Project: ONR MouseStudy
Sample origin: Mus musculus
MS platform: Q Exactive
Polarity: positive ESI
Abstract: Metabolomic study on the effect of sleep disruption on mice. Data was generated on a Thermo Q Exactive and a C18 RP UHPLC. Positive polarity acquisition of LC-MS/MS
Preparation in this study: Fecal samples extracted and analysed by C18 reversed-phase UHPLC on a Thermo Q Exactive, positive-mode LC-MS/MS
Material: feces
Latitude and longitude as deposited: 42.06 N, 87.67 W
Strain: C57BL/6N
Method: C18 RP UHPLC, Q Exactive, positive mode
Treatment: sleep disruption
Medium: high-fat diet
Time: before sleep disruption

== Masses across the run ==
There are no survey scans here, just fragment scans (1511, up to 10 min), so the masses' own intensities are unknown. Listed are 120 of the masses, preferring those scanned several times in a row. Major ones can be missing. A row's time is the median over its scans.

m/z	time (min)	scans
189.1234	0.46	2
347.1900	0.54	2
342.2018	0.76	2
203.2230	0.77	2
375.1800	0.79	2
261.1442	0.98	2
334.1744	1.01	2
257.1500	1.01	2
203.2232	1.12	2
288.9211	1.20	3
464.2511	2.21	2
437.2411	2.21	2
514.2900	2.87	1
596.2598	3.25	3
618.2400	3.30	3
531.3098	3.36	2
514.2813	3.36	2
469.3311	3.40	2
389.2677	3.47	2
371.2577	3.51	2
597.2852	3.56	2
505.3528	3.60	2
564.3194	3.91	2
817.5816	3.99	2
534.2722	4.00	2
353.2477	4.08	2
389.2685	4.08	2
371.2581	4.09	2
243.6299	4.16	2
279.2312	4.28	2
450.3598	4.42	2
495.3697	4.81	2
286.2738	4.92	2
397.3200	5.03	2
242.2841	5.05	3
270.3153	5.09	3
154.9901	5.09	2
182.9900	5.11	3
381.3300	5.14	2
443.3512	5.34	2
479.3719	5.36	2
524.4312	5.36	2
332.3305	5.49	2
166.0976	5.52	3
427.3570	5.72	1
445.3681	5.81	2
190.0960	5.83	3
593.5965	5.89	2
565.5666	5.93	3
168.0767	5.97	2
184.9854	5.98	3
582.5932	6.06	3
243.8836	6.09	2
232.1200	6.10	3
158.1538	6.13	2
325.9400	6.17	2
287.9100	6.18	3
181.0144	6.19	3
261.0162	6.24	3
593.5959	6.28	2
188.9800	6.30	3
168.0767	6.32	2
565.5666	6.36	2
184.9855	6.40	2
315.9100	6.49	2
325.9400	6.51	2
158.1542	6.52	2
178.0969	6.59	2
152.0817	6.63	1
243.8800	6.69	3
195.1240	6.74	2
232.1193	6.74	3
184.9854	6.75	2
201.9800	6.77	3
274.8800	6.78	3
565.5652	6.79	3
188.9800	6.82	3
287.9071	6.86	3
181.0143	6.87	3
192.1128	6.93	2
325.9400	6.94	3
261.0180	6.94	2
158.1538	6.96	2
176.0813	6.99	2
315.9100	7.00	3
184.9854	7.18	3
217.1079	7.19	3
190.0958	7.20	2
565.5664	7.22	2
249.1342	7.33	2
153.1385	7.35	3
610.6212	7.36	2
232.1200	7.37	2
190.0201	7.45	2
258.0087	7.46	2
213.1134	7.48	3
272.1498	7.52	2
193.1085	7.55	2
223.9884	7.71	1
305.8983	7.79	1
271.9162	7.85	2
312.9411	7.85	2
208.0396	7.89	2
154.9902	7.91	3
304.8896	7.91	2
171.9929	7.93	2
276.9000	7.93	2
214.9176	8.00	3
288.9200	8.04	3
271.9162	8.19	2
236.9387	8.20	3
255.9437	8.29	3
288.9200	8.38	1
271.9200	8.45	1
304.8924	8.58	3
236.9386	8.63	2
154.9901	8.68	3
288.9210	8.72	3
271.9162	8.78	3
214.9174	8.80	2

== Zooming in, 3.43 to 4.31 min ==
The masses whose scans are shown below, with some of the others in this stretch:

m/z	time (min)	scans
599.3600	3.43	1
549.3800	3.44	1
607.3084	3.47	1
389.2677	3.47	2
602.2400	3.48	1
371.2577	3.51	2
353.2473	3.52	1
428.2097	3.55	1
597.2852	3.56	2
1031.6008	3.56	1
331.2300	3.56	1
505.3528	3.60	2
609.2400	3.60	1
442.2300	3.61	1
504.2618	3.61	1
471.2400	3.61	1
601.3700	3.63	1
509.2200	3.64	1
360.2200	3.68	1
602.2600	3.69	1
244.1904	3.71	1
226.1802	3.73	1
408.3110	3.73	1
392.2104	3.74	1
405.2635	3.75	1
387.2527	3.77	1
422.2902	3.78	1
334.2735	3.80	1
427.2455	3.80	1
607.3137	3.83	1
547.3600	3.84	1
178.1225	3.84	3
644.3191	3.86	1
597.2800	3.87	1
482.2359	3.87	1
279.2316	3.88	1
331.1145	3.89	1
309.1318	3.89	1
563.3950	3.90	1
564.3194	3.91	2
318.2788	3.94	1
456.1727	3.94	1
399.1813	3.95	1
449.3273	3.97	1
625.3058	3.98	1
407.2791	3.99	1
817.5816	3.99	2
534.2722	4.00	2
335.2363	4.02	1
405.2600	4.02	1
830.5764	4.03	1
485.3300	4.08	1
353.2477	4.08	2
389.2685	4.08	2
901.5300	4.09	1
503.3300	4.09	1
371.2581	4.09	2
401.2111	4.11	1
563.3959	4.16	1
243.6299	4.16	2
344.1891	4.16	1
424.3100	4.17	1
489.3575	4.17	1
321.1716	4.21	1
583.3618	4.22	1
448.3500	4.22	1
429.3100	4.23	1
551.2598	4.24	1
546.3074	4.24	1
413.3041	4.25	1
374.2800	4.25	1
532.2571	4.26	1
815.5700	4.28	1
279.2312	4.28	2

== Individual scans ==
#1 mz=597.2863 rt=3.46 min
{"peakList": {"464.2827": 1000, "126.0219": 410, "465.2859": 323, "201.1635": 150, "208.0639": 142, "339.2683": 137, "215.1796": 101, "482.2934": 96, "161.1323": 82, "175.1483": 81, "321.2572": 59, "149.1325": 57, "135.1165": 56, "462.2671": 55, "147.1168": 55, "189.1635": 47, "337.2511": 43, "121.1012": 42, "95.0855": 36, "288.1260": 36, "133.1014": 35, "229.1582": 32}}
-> Taurochenodeoxycholic acid 3-sulfate, CC(CCC(=O)NCCS(=O)(=O)O)C1CCC2C3C(O)CC4CC(OS(=O)(=O)O)CCC4(C)C3CCC12C or a close isomer (C26H45NO9S2, [M+NH4]+). Class: Steroids and steroid derivatives.
Candidates for C26H45NO9S2 [M+NH4]+, with the chance of each: Taurochenodeoxycholic acid 3-sulfate, CC(CCC(=O)NCCS(=O)(=O)O)C1CCC2C3C(O)CC4CC(OS(=O)(=O)O)CCC4(C)C3CCC12C, p=0.38; Taurochenodeoxycholic acid 7-sulfate, CC(CCC(=O)NCCS(=O)(=O)O)C1CCC2C3C(OS(=O)(=O)O)CC4CC(O)CCC4(C)C3CCC12C, p=0.12; taurodeoxycholic acid 3-sulfate, CC(CCC(=O)NCCS(=O)(=O)O)C1CCC2C3CCC4CC(OS(=O)(=O)O)CCC4(C)C3CC(O)C12C, p=0.09; something else, p=0.41
Peak formulas, by exact mass: 339.2683 = C24H35O+; 215.1796 = C16H23+; 208.0639 = C7H14NO4S+; 201.1635 = C15H21+; 189.1635 = C14H21+; 175.1483 = C13H19+; 161.1323 = C12H17+; 149.1325 = C11H17+; 147.1168 = C11H15+; 135.1165 = C10H15+; 126.0219 = C2H8NO3S+; 121.1012 = C9H13+

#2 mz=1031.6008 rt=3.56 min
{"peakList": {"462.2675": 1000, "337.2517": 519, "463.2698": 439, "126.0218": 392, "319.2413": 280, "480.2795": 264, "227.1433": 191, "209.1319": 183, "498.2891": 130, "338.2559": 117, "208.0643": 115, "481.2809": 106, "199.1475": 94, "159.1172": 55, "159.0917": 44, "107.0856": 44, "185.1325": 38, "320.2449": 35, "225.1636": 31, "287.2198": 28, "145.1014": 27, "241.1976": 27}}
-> Tentative composition C58H88NaO14+. This ion alone may not settle the call.
Peak formulas, by exact mass: 227.1433 = C16H19O+; 209.1319 = C16H17+; 199.1475 = C15H19+; 159.1172 = C12H15+; 107.0856 = C8H11+

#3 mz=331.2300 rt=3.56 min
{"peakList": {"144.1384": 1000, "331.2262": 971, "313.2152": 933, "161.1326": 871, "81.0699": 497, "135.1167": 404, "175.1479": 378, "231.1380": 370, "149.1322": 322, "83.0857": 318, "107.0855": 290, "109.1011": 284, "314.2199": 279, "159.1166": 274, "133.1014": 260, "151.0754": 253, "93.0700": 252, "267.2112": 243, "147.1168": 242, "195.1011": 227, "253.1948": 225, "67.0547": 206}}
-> Fragments with one fitting formula: 109.1011 C8H13+, 107.0855 C8H11+, 93.0700 C7H9+, 83.0857 C6H11+, 81.0699 C6H9+, 67.0547 C5H7+.

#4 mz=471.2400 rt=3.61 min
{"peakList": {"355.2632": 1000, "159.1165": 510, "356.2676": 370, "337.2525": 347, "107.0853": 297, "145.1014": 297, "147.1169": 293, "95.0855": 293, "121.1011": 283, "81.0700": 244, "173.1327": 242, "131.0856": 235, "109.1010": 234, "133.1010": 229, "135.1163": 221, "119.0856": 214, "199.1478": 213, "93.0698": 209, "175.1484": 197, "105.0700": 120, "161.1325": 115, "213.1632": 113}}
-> Tentative composition C24H39O7S+. Class: Steroids and steroid derivatives.
Peak formulas, by exact mass: 213.1632 = C16H21+; 199.1478 = C15H19+; 175.1484 = C13H19+; 173.1327 = C13H17+; 161.1325 = C12H17+; 159.1165 = C12H15+; 147.1169 = C11H15+; 145.1014 = C11H13+; 135.1163 = C10H15+; 133.1010 = C10H13+; 131.0856 = C10H11+; 121.1011 = C9H13+; 119.0856 = C9H11+; 109.1010 = C8H13+; 107.0853 = C8H11+; 105.0700 = C8H9+; 95.0855 = C7H11+; 93.0698 = C7H9+; 81.0700 = C6H9+

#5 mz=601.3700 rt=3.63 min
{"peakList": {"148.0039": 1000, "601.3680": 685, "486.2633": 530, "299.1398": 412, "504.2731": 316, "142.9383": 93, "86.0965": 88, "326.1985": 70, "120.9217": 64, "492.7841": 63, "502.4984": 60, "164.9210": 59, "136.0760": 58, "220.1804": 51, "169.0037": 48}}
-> Fragments with one fitting formula: 136.0760 C8H10NO+, 86.0965 C5H12N+.

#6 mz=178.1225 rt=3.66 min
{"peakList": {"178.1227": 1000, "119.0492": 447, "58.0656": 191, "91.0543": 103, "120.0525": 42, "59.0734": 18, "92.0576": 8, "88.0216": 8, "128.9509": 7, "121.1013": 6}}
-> Composition C11H16NO+; not identified further. Class: Benzene and substituted derivatives.
Candidates for C11H16NO [M]+, with the chance of each: (3-formylphenyl)methyl-trimethylazanium, C[N+](C)(C)Cc1cccc(C=O)c1, p=0.34; (2-formylphenyl)methyl-trimethylazanium, C[N+](C)(C)Cc1ccccc1C=O, p=0.27; trimethyl(phenacyl)azanium, C[N+](C)(C)CC(=O)c1ccccc1, p=0.16; (4-formylphenyl)methyl-trimethylazanium, C[N+](C)(C)Cc1ccc(C=O)cc1, p=0.04; something else, p=0.19
Peak formulas, by exact mass: 178.1227 = C11H16NO+ precursor; 119.0492 = C8H7O+; 91.0543 = C7H7+; 58.0656 = C3H8N+

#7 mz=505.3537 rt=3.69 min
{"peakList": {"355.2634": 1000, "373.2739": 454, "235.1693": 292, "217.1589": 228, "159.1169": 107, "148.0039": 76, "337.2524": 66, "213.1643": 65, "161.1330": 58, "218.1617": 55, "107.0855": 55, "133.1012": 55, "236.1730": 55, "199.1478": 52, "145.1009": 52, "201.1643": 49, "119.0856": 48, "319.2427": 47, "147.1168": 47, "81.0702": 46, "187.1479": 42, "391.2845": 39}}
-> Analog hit: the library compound | CC(CCC(=O)OCC=CCO)C1CCC2C3C(=O)CC4CC(O)CCC4(C)C3CCC12C | [M+H]+ | delta +44.0262 | +C2H4O. Formula C30H48O6, [M+H]+. The scaffold is a hypothesis.
Peak formulas, by exact mass: 391.2845 = C24H39O4+; 373.2739 = C24H37O3+; 355.2634 = C24H35O2+; 235.1693 = C15H23O2+; 217.1589 = C15H21O+; 213.1643 = C16H21+; 201.1643 = C15H21+; 199.1478 = C15H19+; 187.1479 = C14H19+; 161.1330 = C12H17+; 159.1169 = C12H15+; 147.1168 = C11H15+; 145.1009 = C11H13+; 133.1012 = C10H13+; 119.0856 = C9H11+; 107.0855 = C8H11+

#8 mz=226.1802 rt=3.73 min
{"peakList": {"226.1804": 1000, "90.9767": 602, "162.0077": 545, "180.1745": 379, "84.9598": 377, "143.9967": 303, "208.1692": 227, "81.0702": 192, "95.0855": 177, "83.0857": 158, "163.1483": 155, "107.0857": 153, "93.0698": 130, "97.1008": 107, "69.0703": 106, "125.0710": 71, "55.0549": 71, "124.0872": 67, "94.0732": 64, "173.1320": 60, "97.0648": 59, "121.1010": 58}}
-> Composition C13H24NO2+; not identified further. This scan alone may not settle the call.

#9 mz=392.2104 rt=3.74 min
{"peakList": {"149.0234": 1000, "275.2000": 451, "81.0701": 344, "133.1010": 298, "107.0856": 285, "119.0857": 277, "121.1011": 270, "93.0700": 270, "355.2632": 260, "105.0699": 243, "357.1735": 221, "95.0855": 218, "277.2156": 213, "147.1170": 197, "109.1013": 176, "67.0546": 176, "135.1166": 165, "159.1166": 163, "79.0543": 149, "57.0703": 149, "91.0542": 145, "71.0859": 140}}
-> Likely formula C18H30O6S ([M+NH4]+, ion C18H34NO6S+).
Peak formulas, by exact mass: 357.1735 = C18H29O5S+; 159.1166 = C12H15+; 149.0234 = C8H5O3+; 147.1170 = C11H15+; 135.1166 = C10H15+; 133.1010 = C10H13+; 121.1011 = C9H13+; 119.0857 = C9H11+; 109.1013 = C8H13+; 107.0856 = C8H11+; 105.0699 = C8H9+; 95.0855 = C7H11+; 93.0700 = C7H9+; 91.0542 = C7H7+; 81.0701 = C6H9+; 79.0543 = C6H7+; 71.0859 = C5H11+; 67.0546 = C5H7+; 57.0703 = C4H9+

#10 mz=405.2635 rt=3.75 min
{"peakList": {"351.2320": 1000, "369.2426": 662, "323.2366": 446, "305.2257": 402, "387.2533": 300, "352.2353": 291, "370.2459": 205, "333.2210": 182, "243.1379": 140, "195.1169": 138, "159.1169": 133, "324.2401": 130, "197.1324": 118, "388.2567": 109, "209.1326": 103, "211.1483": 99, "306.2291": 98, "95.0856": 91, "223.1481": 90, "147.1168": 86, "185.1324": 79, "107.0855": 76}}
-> [M+H]+ of 3a-7,12-diketo-cholanic-acid (C24H36O5); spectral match. CC(CCC(=O)O)C1CCC2C3C(=O)CC4CC(O)CCC4(C)C3CC(=O)C12C Isomers are not excluded. Belongs to Steroids and steroid derivatives.
Peak formulas, by exact mass: 387.2533 = C24H35O4+; 369.2426 = C24H33O3+; 351.2320 = C24H31O2+; 333.2210 = C24H29O+; 323.2366 = C23H31O+; 305.2257 = C23H29+; 243.1379 = C16H19O2+; 211.1483 = C16H19+; 209.1326 = C16H17+; 197.1324 = C15H17+; 195.1169 = C15H15+; 185.1324 = C14H17+; 159.1169 = C12H15+; 147.1168 = C11H15+; 107.0855 = C8H11+

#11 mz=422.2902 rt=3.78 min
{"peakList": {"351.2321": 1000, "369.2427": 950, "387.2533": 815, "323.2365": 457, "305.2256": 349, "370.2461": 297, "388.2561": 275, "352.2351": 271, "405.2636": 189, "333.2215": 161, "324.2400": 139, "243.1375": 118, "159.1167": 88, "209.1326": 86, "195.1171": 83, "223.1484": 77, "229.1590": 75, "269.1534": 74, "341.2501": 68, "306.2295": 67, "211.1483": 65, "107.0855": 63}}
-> Comes out with scan 10, and the two masses fit one molecule, C24H36O5, as [M+H]+ there and [M+NH4]+ here. Tentatively 3a-7,12-diketo-cholanic-acid, CC(CCC(=O)O)C1CCC2C3C(=O)CC4CC(O)CCC4(C)C3CC(=O)C12C or a related isomer (C24H36O5, [M+NH4]+). Class: Steroids and steroid derivatives.
Candidates for C24H36O5 [M+NH4]+, with the chance of each: 3a-7,12-diketo-cholanic-acid, CC(CCC(=O)O)C1CCC2C3C(=O)CC4CC(O)CCC4(C)C3CC(=O)C12C, p=0.34; 3alpha-Hydroxy-1,7-dioxo-5beta-cholan-24-oic Acid, CC(CCC(=O)O)C1CCC2C3C(=O)CC4CC(O)CC(=O)C4(C)C3CCC12C, p=0.05; CC(CCC(=O)O)C1CCC2C3CC(=O)C4CC(=O)CCC4(C)C3CC(O)C12C, p=0.03; something else, p=0.58
Peak formulas, by exact mass: 405.2636 = C24H37O5+; 387.2533 = C24H35O4+; 369.2427 = C24H33O3+; 351.2321 = C24H31O2+; 333.2215 = C24H29O+; 323.2365 = C23H31O+; 305.2256 = C23H29+; 229.1590 = C16H21O+; 223.1484 = C17H19+; 211.1483 = C16H19+; 209.1326 = C16H17+; 195.1171 = C15H15+; 159.1167 = C12H15+; 107.0855 = C8H11+

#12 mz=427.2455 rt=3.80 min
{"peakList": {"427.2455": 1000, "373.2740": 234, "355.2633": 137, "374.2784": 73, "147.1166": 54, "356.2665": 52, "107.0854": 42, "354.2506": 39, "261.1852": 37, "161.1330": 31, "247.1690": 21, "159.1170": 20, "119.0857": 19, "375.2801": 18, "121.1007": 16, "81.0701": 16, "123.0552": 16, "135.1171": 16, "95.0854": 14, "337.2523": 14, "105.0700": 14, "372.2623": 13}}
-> Elutes with scan 10, and the two masses fit one molecule, C24H36O5, as [M+H]+ there and [M+Na]+ here. That would make the ion C24H36NaO5+.

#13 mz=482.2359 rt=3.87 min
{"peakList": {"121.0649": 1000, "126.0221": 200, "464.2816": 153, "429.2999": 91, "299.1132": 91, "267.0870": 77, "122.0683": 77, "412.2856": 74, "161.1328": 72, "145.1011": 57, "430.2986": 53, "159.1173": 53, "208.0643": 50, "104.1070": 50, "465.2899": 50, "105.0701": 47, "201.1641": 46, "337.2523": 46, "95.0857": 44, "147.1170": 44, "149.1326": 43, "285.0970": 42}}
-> Fragments with one fitting formula: 161.1328 C12H17+, 159.1173 C12H15+, 145.1011 C11H13+, 104.1070 C5H14NO+.

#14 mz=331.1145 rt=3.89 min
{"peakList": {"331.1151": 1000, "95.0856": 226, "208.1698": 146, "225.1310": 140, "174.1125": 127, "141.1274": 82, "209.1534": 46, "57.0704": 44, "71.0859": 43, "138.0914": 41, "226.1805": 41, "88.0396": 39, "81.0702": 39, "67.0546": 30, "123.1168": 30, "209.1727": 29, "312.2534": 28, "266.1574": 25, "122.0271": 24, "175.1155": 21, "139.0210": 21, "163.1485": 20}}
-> Composition C16H20NaO6+; not identified further. This ion alone may not settle the call.

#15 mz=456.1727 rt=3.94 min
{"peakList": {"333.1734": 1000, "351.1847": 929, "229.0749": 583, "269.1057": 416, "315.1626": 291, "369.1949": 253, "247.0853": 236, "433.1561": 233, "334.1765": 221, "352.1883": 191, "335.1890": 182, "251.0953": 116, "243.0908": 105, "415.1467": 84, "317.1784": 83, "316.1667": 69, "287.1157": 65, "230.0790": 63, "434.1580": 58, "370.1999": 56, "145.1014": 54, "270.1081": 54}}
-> Formula candidates: C20H31N3O5PS+ 0.10. Fragments with one fitting formula: 145.1014 C11H13+.

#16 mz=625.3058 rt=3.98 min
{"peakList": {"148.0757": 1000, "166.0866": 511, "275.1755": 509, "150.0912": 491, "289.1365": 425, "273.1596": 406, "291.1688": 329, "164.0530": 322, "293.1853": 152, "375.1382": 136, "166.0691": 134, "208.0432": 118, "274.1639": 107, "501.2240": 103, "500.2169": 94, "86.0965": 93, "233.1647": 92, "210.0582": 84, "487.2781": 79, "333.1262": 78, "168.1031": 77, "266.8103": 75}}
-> Likely formula C33H44N4O6S ([M+H]+, ion C33H45N4O6S+). Class: Tetrapyrroles and derivatives.
Peak formulas, by exact mass: 375.1382 = C19H23N2O4S+; 293.1853 = C16H25N2O3+; 291.1688 = C16H23N2O3+; 289.1365 = C16H21N2OS+; 275.1755 = C16H23N2O2+; 273.1596 = C16H21N2O2+; 233.1647 = C14H21N2O+; 210.0582 = C10H12NO2S+; 208.0432 = C10H10NO2S+; 166.0866 = C9H12NO2+; 166.0691 = C9H12NS+; 164.0530 = C9H10NS+; 150.0912 = C9H12NO+; 148.0757 = C9H10NO+; 86.0965 = C5H12N+

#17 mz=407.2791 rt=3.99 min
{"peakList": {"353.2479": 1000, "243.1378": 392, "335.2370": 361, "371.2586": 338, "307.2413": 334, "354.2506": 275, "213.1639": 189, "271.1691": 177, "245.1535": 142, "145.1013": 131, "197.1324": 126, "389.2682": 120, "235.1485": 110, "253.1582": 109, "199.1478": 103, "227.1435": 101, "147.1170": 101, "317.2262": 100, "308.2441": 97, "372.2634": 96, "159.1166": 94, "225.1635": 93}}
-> Level 2: 3-alpha-7-beta-12-keto | C24H38O5 | [M+H]+ | C12(C)C(=O)CC3C(C(O)CC4CC(O)CCC43C)C1CCC2C(C)CCC(=O)O Regioisomers cannot be ruled out by MS2. Compound class: Lipids and lipid-like molecules / Steroids and steroid derivatives.
Peak formulas, by exact mass: 389.2682 = C24H37O4+; 371.2586 = C24H35O3+; 353.2479 = C24H33O2+; 335.2370 = C24H31O+; 317.2262 = C24H29+; 307.2413 = C23H31+; 245.1535 = C16H21O2+; 213.1639 = C16H21+; 199.1478 = C15H19+; 197.1324 = C15H17+; 159.1166 = C12H15+; 147.1170 = C11H15+; 145.1013 = C11H13+

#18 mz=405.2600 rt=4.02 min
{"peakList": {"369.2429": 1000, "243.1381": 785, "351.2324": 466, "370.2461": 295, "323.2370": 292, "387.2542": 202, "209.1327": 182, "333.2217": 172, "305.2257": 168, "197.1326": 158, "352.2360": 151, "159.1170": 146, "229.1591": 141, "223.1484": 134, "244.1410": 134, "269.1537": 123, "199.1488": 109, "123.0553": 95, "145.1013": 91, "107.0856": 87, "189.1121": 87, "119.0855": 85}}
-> Fragments with one fitting formula: 159.1170 C12H15+, 145.1013 C11H13+, 119.0855 C9H11+, 107.0856 C8H11+.

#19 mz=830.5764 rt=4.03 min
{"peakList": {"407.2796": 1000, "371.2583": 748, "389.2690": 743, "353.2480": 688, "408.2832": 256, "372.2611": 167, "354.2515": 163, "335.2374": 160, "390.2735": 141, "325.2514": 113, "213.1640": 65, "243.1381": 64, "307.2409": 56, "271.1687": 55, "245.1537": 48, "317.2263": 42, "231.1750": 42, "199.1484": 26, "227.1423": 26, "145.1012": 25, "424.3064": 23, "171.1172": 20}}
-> Comes out with scan 17, and together they fit one molecule, C24H38O5, as [M+H]+ there and [2M+NH4]+ here. From this scan alone: Likely 3-Dehydrocholic acid, CC(CCC(=O)O)C1CCC2C3C(O)CC4CC(=O)CCC4(C)C3CC(O)C12C or a close isomer (C24H38O5, [2M+NH4]+). Class: Steroids and steroid derivatives. This ion alone may not settle the call.
Peak formulas, by exact mass: 407.2796 = C24H39O5+; 389.2690 = C24H37O4+; 371.2583 = C24H35O3+; 353.2480 = C24H33O2+; 335.2374 = C24H31O+; 325.2514 = C23H33O+; 317.2263 = C24H29+; 307.2409 = C23H31+; 271.1687 = C18H23O2+; 245.1537 = C16H21O2+; 243.1381 = C16H19O2+; 231.1750 = C16H23O+; 213.1640 = C16H21+

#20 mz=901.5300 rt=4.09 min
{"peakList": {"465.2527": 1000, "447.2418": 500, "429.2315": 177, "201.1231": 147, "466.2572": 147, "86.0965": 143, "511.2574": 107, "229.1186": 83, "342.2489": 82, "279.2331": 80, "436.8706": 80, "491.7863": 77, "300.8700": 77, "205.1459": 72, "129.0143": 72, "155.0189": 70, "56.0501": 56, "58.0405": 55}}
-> Fragments with one fitting formula: 86.0965 C5H12N+, 56.0501 C3H6N+.

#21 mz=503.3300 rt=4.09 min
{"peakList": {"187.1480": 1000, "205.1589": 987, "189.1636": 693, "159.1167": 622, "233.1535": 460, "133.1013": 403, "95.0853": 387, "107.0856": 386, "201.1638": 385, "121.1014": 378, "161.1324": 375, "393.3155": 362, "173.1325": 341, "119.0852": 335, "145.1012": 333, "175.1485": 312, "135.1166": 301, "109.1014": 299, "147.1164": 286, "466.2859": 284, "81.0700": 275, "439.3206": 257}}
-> Formula candidates: C29H47N2O3S+ 0.30. Fragments with one fitting formula: 173.1325 C13H17+, 161.1324 C12H17+, 159.1167 C12H15+, 147.1164 C11H15+, 145.1012 C11H13+, 135.1166 C10H15+, 133.1013 C10H13+, 121.1014 C9H13+, 119.0852 C9H11+, 109.1014 C8H13+, 107.0856 C8H11+, 95.0853 C7H11+, 81.0700 C6H9+.

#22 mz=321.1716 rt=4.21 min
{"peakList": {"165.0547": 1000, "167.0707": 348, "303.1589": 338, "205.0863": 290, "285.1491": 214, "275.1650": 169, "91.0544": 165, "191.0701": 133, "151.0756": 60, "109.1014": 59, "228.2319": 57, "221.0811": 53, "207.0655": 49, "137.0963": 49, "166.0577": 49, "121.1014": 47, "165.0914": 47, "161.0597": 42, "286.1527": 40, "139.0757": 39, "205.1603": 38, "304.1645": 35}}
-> Likely formula C18H24O5 ([M+H]+, ion C18H25O5+).
Peak formulas, by exact mass: 303.1589 = C18H23O4+; 285.1491 = C18H21O3+; 275.1650 = C17H23O3+; 221.0811 = C12H13O4+; 207.0655 = C11H11O4+; 205.0863 = C12H13O3+; 191.0701 = C11H11O3+; 167.0707 = C9H11O3+; 165.0914 = C10H13O2+; 165.0547 = C9H9O3+; 161.0597 = C10H9O2+; 151.0756 = C9H11O2+; 137.0963 = C9H13O+; 121.1014 = C9H13+; 109.1014 = C8H13+; 91.0544 = C7H7+

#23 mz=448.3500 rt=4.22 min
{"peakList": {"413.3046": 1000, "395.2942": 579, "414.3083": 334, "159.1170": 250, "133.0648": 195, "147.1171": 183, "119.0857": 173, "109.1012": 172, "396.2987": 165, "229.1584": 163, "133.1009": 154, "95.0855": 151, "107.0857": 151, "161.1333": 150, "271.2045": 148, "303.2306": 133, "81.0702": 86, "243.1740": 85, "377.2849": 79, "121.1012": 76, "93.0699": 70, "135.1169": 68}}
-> Fragments with one fitting formula: 161.1333 C12H17+, 159.1170 C12H15+, 147.1171 C11H15+, 135.1169 C10H15+, 133.1009 C10H13+, 121.1012 C9H13+, 119.0857 C9H11+, 109.1012 C8H13+, 107.0857 C8H11+, 95.0855 C7H11+, 93.0699 C7H9+, 81.0702 C6H9+.

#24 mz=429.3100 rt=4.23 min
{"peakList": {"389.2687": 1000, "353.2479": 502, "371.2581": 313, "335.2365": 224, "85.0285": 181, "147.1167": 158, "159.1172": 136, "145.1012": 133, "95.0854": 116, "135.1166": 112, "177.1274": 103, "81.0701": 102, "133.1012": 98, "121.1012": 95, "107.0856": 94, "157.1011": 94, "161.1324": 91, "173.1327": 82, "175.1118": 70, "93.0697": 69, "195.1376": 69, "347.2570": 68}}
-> Fragments with one fitting formula: 173.1327 C13H17+, 161.1324 C12H17+, 159.1172 C12H15+, 157.1011 C12H13+, 147.1167 C11H15+, 145.1012 C11H13+, 135.1166 C10H15+, 133.1012 C10H13+, 121.1012 C9H13+, 107.0856 C8H11+, 95.0854 C7H11+, 93.0697 C7H9+, 85.0285 C4H5O2+, 81.0701 C6H9+.

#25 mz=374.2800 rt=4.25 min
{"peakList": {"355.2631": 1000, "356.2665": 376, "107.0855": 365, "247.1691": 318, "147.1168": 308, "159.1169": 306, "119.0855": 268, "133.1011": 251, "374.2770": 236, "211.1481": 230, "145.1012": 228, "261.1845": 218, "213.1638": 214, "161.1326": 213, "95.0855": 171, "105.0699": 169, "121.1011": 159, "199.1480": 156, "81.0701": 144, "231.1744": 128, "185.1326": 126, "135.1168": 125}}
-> Fragments with one fitting formula: 161.1326 C12H17+, 159.1169 C12H15+, 147.1168 C11H15+, 145.1012 C11H13+, 135.1168 C10H15+, 133.1011 C10H13+, 121.1011 C9H13+, 119.0855 C9H11+, 107.0855 C8H11+, 105.0699 C8H9+, 95.0855 C7H11+, 81.0701 C6H9+.

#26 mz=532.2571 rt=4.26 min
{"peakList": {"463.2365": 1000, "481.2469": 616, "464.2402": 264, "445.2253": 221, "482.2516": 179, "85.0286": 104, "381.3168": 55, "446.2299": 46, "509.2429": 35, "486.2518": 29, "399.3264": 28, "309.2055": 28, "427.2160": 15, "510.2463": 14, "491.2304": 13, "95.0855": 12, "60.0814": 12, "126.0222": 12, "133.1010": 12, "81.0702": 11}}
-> Formula candidates: C25H42NO9S+ 0.42. Fragments with one fitting formula: 85.0286 C4H5O2+.

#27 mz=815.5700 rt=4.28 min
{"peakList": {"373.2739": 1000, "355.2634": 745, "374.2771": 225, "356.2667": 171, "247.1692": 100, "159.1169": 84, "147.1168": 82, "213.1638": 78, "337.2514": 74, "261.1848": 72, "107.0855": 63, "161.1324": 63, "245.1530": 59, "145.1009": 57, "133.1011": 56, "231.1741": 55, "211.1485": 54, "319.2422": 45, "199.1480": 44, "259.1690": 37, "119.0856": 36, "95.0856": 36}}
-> Fragments with one fitting formula: 161.1324 C12H17+, 159.1169 C12H15+, 147.1168 C11H15+, 145.1009 C11H13+, 133.1011 C10H13+, 107.0855 C8H11+.

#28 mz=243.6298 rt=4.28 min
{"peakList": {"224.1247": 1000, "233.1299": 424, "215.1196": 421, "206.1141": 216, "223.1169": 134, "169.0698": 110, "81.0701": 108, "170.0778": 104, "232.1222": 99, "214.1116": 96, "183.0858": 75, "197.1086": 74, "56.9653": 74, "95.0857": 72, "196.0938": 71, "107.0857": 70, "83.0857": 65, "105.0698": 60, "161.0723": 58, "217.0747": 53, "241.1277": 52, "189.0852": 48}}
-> Unknown.

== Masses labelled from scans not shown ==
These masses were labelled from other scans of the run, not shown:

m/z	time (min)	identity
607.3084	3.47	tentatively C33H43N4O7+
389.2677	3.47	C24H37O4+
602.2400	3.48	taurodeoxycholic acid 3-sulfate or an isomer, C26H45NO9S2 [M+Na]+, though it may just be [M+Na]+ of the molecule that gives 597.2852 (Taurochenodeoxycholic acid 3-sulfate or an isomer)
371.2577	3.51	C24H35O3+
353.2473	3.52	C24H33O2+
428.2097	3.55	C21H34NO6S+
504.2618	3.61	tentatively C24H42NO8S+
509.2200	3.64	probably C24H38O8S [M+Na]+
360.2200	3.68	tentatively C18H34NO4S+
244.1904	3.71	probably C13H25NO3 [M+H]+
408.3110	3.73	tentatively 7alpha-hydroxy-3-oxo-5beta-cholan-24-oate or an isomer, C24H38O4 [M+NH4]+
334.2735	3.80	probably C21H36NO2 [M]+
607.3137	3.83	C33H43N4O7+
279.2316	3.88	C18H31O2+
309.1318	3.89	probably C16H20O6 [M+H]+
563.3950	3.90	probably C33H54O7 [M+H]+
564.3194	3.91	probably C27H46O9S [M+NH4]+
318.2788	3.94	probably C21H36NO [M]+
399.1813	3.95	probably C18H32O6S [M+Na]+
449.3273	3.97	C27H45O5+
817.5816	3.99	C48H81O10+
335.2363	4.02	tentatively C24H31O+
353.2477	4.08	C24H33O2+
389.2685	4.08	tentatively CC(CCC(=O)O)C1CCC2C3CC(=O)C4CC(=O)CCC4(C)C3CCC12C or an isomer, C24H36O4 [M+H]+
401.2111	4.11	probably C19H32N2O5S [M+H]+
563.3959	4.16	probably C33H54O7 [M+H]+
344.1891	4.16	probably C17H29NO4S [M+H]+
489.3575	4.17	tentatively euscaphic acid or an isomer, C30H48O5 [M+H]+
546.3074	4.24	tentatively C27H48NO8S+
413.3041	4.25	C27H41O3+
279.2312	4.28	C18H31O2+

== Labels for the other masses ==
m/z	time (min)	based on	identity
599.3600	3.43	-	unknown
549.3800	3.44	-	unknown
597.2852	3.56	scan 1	Taurochenodeoxycholic acid 3-sulfate or an isomer, C26H45NO9S2 [M+NH4]+
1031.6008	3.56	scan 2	tentatively C58H88NaO14+
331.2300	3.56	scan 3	unknown
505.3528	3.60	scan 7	probably C30H48O6 [M+H]+
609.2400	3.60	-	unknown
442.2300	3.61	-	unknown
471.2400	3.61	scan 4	tentatively C24H39O7S+
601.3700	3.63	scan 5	unknown
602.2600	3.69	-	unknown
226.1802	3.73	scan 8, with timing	probably [M+H-H2O]+ of the molecule that gives 244.1904 (C13H25NO3)
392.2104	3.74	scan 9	probably C18H30O6S [M+NH4]+
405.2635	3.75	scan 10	putatively 3a-7,12-diketo-cholanic-acid, C24H36O5 [M+H]+
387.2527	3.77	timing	probably [M+H-H2O]+ of the molecule that gives 405.2635 (putatively 3a-7,12-diketo-cholanic-acid)
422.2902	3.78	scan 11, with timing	probably [M+NH4]+ of the molecule that gives 405.2635 (putatively 3a-7,12-diketo-cholanic-acid)
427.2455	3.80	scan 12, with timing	probably [M+Na]+ of the molecule that gives 405.2635 (putatively 3a-7,12-diketo-cholanic-acid)
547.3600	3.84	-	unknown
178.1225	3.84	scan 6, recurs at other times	C11H16NO+ (perhaps background, or a peak's tail)
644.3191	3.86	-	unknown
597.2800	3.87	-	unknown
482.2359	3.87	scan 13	unknown
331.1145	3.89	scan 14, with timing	probably [M+Na]+ of the molecule that gives 309.1318 (C16H20O6)
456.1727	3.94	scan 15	unknown
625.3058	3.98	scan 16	probably C33H44N4O6S [M+H]+
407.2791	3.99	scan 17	putatively 3-alpha-7-beta-12-keto, C24H38O5 [M+H]+
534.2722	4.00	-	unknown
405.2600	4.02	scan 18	unknown
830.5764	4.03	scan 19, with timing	likely 3-Dehydrocholic acid or an isomer, C24H38O5 [2M+NH4]+, though it may just be [2M+NH4]+ of the molecule that gives 407.2791 (putatively 3-alpha-7-beta-12-keto)
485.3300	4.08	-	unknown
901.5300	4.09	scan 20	unknown
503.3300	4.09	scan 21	unknown
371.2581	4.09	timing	probably [M+H-H2O]+ of the molecule that gives 389.2685 (C24H36O4)
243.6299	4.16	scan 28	unknown
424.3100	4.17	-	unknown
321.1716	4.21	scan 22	probably C18H24O5 [M+H]+
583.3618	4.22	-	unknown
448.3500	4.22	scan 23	unknown
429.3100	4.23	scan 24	unknown
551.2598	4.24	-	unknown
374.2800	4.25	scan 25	unknown
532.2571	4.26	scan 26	unknown
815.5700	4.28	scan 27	unknown

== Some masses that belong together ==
- At 3.71 min, 2 masses probably come from one molecule, C13H25NO3: 244.1904 [M+H]+ and 226.1802 [M+H-H2O]+.
- At 3.75 min, 4 masses probably come from one molecule, putatively 3a-7,12-diketo-cholanic-acid (C24H36O5): 405.2635 [M+H]+, 427.2455 [M+Na]+, 422.2902 [M+NH4]+ and 387.2527 [M+H-H2O]+.
- At 3.89 min, 2 masses probably come from one molecule, C16H20O6: 309.1318 [M+H]+ and 331.1145 [M+Na]+.
- At 4.08 min, 2 masses probably come from one molecule, tentatively CC(CCC(=O)O)C1CCC2C3CC(=O)C4CC(=O)CCC4(C)C3CCC12C or an isomer (C24H36O4): 389.2685 [M+H]+ and 371.2581 [M+H-H2O]+.